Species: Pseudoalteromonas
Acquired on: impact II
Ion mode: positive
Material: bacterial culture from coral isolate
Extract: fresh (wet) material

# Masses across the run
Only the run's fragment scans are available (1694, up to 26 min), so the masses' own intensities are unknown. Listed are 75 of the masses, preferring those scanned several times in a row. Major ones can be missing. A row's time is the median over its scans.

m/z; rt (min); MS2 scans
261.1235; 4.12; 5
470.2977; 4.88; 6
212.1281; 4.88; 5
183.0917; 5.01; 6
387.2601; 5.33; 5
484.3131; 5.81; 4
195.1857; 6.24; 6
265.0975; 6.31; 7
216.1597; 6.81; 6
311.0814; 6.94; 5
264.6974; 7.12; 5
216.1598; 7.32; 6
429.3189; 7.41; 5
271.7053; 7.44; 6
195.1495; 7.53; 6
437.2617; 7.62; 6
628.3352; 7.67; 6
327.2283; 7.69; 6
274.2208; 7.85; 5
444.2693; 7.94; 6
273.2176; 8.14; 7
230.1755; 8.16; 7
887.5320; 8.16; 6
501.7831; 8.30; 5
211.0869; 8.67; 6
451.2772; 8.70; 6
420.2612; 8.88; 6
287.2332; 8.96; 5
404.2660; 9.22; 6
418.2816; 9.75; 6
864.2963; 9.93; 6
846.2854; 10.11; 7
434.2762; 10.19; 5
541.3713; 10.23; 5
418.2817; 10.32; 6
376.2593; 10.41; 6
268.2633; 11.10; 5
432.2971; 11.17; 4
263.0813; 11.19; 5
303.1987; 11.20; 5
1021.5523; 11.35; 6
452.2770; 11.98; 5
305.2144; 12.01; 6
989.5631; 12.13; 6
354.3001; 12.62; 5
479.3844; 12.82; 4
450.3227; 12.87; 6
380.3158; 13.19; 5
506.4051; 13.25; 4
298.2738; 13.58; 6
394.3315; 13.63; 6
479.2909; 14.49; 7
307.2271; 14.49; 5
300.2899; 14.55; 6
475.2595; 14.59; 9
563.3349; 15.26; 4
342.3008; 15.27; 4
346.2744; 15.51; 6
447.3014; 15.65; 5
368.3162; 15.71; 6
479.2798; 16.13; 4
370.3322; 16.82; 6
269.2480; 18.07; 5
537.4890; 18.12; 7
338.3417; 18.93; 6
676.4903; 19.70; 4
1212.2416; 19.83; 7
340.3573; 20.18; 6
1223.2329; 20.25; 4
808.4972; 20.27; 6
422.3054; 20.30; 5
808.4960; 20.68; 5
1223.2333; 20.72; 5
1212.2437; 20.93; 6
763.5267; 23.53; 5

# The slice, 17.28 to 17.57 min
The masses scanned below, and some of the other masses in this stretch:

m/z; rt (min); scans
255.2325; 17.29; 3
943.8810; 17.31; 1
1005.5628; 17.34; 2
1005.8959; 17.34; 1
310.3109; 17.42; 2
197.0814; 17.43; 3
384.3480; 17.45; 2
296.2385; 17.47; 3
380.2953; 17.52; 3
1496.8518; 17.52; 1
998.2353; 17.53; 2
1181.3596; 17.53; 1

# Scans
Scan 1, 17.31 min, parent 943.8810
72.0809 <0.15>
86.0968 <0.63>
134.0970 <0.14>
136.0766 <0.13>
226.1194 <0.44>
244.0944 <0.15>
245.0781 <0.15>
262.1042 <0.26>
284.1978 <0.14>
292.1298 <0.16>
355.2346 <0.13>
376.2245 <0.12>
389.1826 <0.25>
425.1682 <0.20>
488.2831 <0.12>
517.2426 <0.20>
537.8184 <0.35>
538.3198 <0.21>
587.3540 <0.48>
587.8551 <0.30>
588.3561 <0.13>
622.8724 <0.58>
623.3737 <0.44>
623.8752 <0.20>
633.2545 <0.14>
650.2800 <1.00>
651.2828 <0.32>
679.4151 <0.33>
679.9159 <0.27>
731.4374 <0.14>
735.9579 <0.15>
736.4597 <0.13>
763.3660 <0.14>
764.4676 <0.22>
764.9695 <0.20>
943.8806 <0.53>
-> Small ions: 134.0970 C9H12N+, 86.0968 C5H12N+, 72.0809 C4H10N+. Commonly read as 86.0968 (leucine or isoleucine immonium), though other structures fit. Formula: undetermined. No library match.

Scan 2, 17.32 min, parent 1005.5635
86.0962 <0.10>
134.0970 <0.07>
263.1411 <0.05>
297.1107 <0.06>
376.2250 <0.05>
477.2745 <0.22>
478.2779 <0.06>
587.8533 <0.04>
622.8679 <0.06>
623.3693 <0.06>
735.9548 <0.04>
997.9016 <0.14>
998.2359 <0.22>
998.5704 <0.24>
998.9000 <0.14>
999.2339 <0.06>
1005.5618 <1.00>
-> Small ions: 134.0970 C9H12N+, 86.0962 C5H12N+. Commonly read as 86.0962 (leucine or isoleucine immonium), though other structures fit. Formula: undetermined. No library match.

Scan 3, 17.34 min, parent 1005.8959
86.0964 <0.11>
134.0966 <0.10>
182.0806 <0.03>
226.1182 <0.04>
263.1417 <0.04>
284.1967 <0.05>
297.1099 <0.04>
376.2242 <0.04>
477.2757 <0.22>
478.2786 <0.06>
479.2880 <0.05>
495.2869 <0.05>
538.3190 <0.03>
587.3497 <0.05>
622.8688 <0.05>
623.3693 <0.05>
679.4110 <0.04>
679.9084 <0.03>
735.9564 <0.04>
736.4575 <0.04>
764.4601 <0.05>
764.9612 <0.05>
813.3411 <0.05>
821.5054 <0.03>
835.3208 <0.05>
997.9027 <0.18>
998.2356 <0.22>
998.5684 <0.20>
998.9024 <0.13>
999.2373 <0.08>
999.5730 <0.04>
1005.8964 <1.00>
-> Small ions: 134.0966 C9H12N+, 86.0964 C5H12N+. Commonly read as 86.0964 (leucine or isoleucine immonium), though other structures fit. Formula: undetermined. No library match.

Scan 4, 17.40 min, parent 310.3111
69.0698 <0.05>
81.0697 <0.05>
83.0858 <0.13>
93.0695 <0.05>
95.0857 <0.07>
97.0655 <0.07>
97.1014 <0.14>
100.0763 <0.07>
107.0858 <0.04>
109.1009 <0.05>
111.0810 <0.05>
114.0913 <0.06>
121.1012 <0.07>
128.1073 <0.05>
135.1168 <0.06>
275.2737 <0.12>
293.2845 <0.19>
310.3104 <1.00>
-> C20H40NO+; most likely C20H39NO as [M+H]+. No structure assigned.
Peaks: 69.0698 C5H9+; 81.0697 C6H9+; 83.0858 C6H11+; 93.0695 C7H9+; 95.0857 C7H11+; 97.0655 C6H9O+; 97.1014 C7H13+; 100.0763 C5H10NO+; 107.0858 C8H11+; 109.1009 C8H13+; 111.0810 C7H11O+ (C13H29N lost); 114.0913 C6H12NO+ (C14H28 lost); 121.1012 C9H13+; 128.1073 C7H14NO+ (C13H26 lost); 135.1168 C10H15+; 275.2737 C20H35+ (H2O + NH3 lost); 293.2845 C20H37O+ (NH3 lost); 310.3104 C20H40NO+ precursor

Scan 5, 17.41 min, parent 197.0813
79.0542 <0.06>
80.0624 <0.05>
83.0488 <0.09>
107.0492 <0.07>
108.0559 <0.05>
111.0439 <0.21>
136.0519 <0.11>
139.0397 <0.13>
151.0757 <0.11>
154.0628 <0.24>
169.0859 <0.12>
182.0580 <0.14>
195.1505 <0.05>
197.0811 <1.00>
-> C10H13O4+; most likely C10H12O4 as [M+H]+. No structure assigned.
Peaks: 79.0542 C6H7+ (C4H6O4 lost); 83.0488 C5H7O+ (C5H6O3 lost); 107.0492 C7H7O+ (C3H6O3 lost); 111.0439 C6H7O2+ (C4H6O2 lost); 136.0519 C8H8O2+•; 139.0397 C7H7O3+ (C3H6O lost); 151.0757 C9H11O2+ (CH2O2 lost); 154.0628 C8H10O3+•; 169.0859 C9H13O3+ (CO lost); 182.0580 C9H10O4+•; 197.0811 C10H13O4+ precursor

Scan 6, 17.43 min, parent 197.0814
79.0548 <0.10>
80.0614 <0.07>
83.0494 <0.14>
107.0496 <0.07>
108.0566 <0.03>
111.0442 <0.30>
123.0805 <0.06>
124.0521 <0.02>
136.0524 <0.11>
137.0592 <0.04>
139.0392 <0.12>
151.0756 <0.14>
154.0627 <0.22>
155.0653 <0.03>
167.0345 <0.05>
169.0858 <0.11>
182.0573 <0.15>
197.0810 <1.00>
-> C10H13O4+; most likely C10H12O4 as [M+H]+. No structure assigned.
Peaks: 79.0548 C6H7+ (C4H6O4 lost); 83.0494 C5H7O+ (C5H6O3 lost); 107.0496 C7H7O+ (C3H6O3 lost); 108.0566 C7H8O+•; 111.0442 C6H7O2+ (C4H6O2 lost); 123.0805 C8H11O+ (C2H2O3 lost); 136.0524 C8H8O2+•; 137.0592 C8H9O2+ (C2H4O2 lost); 139.0392 C7H7O3+ (C3H6O lost); 151.0756 C9H11O2+ (CH2O2 lost); 154.0627 C8H10O3+•; 167.0345 C8H7O4+ (C2H6 lost); 169.0858 C9H13O3+ (CO lost); 182.0573 C9H10O4+•; 197.0810 C10H13O4+ precursor

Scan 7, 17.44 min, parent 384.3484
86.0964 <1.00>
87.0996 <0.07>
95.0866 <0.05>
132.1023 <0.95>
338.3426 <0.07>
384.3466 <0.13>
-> The ion is C23H46NO3+.
Peaks: 86.0964 C5H12N+; 132.1023 C6H14NO2+; 338.3426 C22H44NO+ (CH2O2 lost); 384.3466 C23H46NO3+ precursor

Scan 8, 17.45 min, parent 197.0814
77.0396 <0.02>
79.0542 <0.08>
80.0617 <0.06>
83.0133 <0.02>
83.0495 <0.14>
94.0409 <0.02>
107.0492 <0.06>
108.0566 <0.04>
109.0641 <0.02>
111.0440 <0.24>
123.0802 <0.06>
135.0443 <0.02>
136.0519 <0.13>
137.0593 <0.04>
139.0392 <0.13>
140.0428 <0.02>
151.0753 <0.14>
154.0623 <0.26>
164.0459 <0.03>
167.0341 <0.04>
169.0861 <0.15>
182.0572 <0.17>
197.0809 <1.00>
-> C10H13O4+; most likely C10H12O4 as [M+H]+. No structure assigned.
Peaks: 79.0542 C6H7+ (C4H6O4 lost); 83.0133 C4H3O2+ (C6H10O2 lost); 83.0495 C5H7O+ (C5H6O3 lost); 107.0492 C7H7O+ (C3H6O3 lost); 108.0566 C7H8O+•; 109.0641 C7H9O+ (C3H4O3 lost); 111.0440 C6H7O2+ (C4H6O2 lost); 123.0802 C8H11O+ (C2H2O3 lost); 135.0443 C8H7O2+ (C2H6O2 lost); 136.0519 C8H8O2+•; 137.0593 C8H9O2+ (C2H4O2 lost); 139.0392 C7H7O3+ (C3H6O lost); 151.0753 C9H11O2+ (CH2O2 lost); 154.0623 C8H10O3+•; 164.0459 C9H8O3+•; 167.0341 C8H7O4+ (C2H6 lost); 169.0861 C9H13O3+ (CO lost); 182.0572 C9H10O4+•; 197.0809 C10H13O4+ precursor

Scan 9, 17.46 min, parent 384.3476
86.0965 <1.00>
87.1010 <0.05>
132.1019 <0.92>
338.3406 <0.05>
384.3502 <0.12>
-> C23H46NO3+; most likely C23H45NO3 as [M+H]+. No structure assigned. Likely class: Carboxylic acids and derivatives.
Peaks: 86.0965 C5H12N+; 132.1019 C6H14NO2+; 338.3406 C22H44NO+ (CH2O2 lost); 384.3502 C23H46NO3+ precursor

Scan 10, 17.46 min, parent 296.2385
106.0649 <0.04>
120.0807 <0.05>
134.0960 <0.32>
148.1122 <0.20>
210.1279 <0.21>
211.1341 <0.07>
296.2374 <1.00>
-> C21H30N+; most likely C21H29N as [M+H]+. No structure assigned.
Peaks: 106.0649 C7H8N+ (C14H22 lost); 120.0807 C8H10N+ (C13H20 lost); 134.0960 C9H12N+ (C12H18 lost); 148.1122 C10H14N+ (C11H16 lost); 210.1279 C15H16N+ (C6H14 lost); 296.2374 C21H30N+ precursor

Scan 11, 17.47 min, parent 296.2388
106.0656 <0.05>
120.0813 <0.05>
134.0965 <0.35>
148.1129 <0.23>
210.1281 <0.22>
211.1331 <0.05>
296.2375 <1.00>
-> C21H30N+; most likely C21H29N as [M+H]+. No structure assigned.
Peaks: 106.0656 C7H8N+ (C14H22 lost); 120.0813 C8H10N+ (C13H20 lost); 134.0965 C9H12N+ (C12H18 lost); 148.1129 C10H14N+ (C11H16 lost); 210.1281 C15H16N+ (C6H14 lost); 296.2375 C21H30N+ precursor

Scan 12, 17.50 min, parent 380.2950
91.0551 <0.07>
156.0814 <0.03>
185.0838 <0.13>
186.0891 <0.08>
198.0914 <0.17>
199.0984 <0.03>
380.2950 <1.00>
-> C26H38NO+; most likely C26H37NO as [M+H]+. No structure assigned.
Peaks: 91.0551 C7H7+; 156.0814 C11H10N+; 185.0838 C12H11NO+•; 198.0914 C13H12NO+ (C13H26 lost); 199.0984 C13H13NO+•; 380.2950 C26H38NO+ precursor
Candidates for C26H37NO [M+H]+, with the chance of each: 1-prop-2-enyl-2-[(E)-tetradec-1-enyl]quinolin-4-one, C=CCn1c(C=CCCCCCCCCCCCC)cc(=O)c2ccccc21 10%; 1-cyclopropyl-2-[(E)-tetradec-1-enyl]quinolin-4-one, CCCCCCCCCCCCC=Cc1cc(=O)c2ccccc2n1C1CC1 4%; not listed 86%

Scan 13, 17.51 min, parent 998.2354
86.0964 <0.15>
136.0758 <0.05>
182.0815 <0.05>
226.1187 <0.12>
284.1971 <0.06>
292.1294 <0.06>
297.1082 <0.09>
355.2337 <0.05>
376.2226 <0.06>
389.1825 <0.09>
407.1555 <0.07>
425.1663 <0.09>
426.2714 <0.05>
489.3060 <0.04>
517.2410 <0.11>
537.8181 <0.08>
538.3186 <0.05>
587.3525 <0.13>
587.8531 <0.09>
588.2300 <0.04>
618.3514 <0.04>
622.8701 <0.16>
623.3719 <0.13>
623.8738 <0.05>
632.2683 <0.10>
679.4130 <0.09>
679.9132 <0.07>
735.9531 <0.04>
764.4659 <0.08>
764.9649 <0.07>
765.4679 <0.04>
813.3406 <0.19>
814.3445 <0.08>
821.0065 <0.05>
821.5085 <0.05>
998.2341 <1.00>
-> Small ions: 136.0758 C8H10NO+, 86.0964 C5H12N+. Commonly read as 136.0758 (tyrosine immonium), 86.0964 (leucine or isoleucine immonium), though other structures fit. Formula: undetermined. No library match.

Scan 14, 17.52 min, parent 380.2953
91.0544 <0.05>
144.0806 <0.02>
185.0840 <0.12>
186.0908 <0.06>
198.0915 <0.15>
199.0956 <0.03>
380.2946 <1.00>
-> C26H38NO+; most likely C26H37NO as [M+H]+. No structure assigned.
Peaks: 91.0544 C7H7+; 144.0806 C10H10N+; 185.0840 C12H11NO+•; 186.0908 C12H12NO+ (C14H26 lost); 198.0915 C13H12NO+ (C13H26 lost); 380.2946 C26H38NO+ precursor
Candidates for C26H37NO [M+H]+, with the chance of each: 1-prop-2-enyl-2-[(E)-tetradec-1-enyl]quinolin-4-one, C=CCn1c(C=CCCCCCCCCCCCC)cc(=O)c2ccccc21 10%; 1-cyclopropyl-2-[(E)-tetradec-1-enyl]quinolin-4-one, CCCCCCCCCCCCC=Cc1cc(=O)c2ccccc2n1C1CC1 4%; not listed 86%

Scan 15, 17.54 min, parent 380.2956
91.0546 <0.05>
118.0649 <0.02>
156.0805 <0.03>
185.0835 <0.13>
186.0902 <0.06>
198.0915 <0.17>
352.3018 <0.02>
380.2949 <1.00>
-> C26H38NO+; most likely C26H37NO as [M+H]+. No structure assigned.
Peaks: 91.0546 C7H7+; 118.0649 C8H8N+; 156.0805 C11H10N+; 185.0835 C12H11NO+•; 198.0915 C13H12NO+ (C13H26 lost); 380.2949 C26H38NO+ precursor
Candidates for C26H37NO [M+H]+, with the chance of each: 1-prop-2-enyl-2-[(E)-tetradec-1-enyl]quinolin-4-one, C=CCn1c(C=CCCCCCCCCCCCC)cc(=O)c2ccccc21 10%; 1-cyclopropyl-2-[(E)-tetradec-1-enyl]quinolin-4-one, CCCCCCCCCCCCC=Cc1cc(=O)c2ccccc2n1C1CC1 4%; not listed 86%

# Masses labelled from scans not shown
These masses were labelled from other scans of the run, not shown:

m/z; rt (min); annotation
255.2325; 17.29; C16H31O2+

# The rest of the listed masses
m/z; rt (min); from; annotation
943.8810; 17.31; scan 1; no label
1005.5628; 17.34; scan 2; no label
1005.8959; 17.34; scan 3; no label
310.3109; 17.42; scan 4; probably C20H39NO [M+H]+
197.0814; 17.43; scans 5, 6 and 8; probably C10H12O4 [M+H]+
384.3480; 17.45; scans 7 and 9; probably C23H45NO3 [M+H]+
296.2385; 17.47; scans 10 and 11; probably C21H29N [M+H]+
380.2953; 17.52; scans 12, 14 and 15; probably C26H37NO [M+H]+
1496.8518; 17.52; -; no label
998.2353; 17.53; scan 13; no label
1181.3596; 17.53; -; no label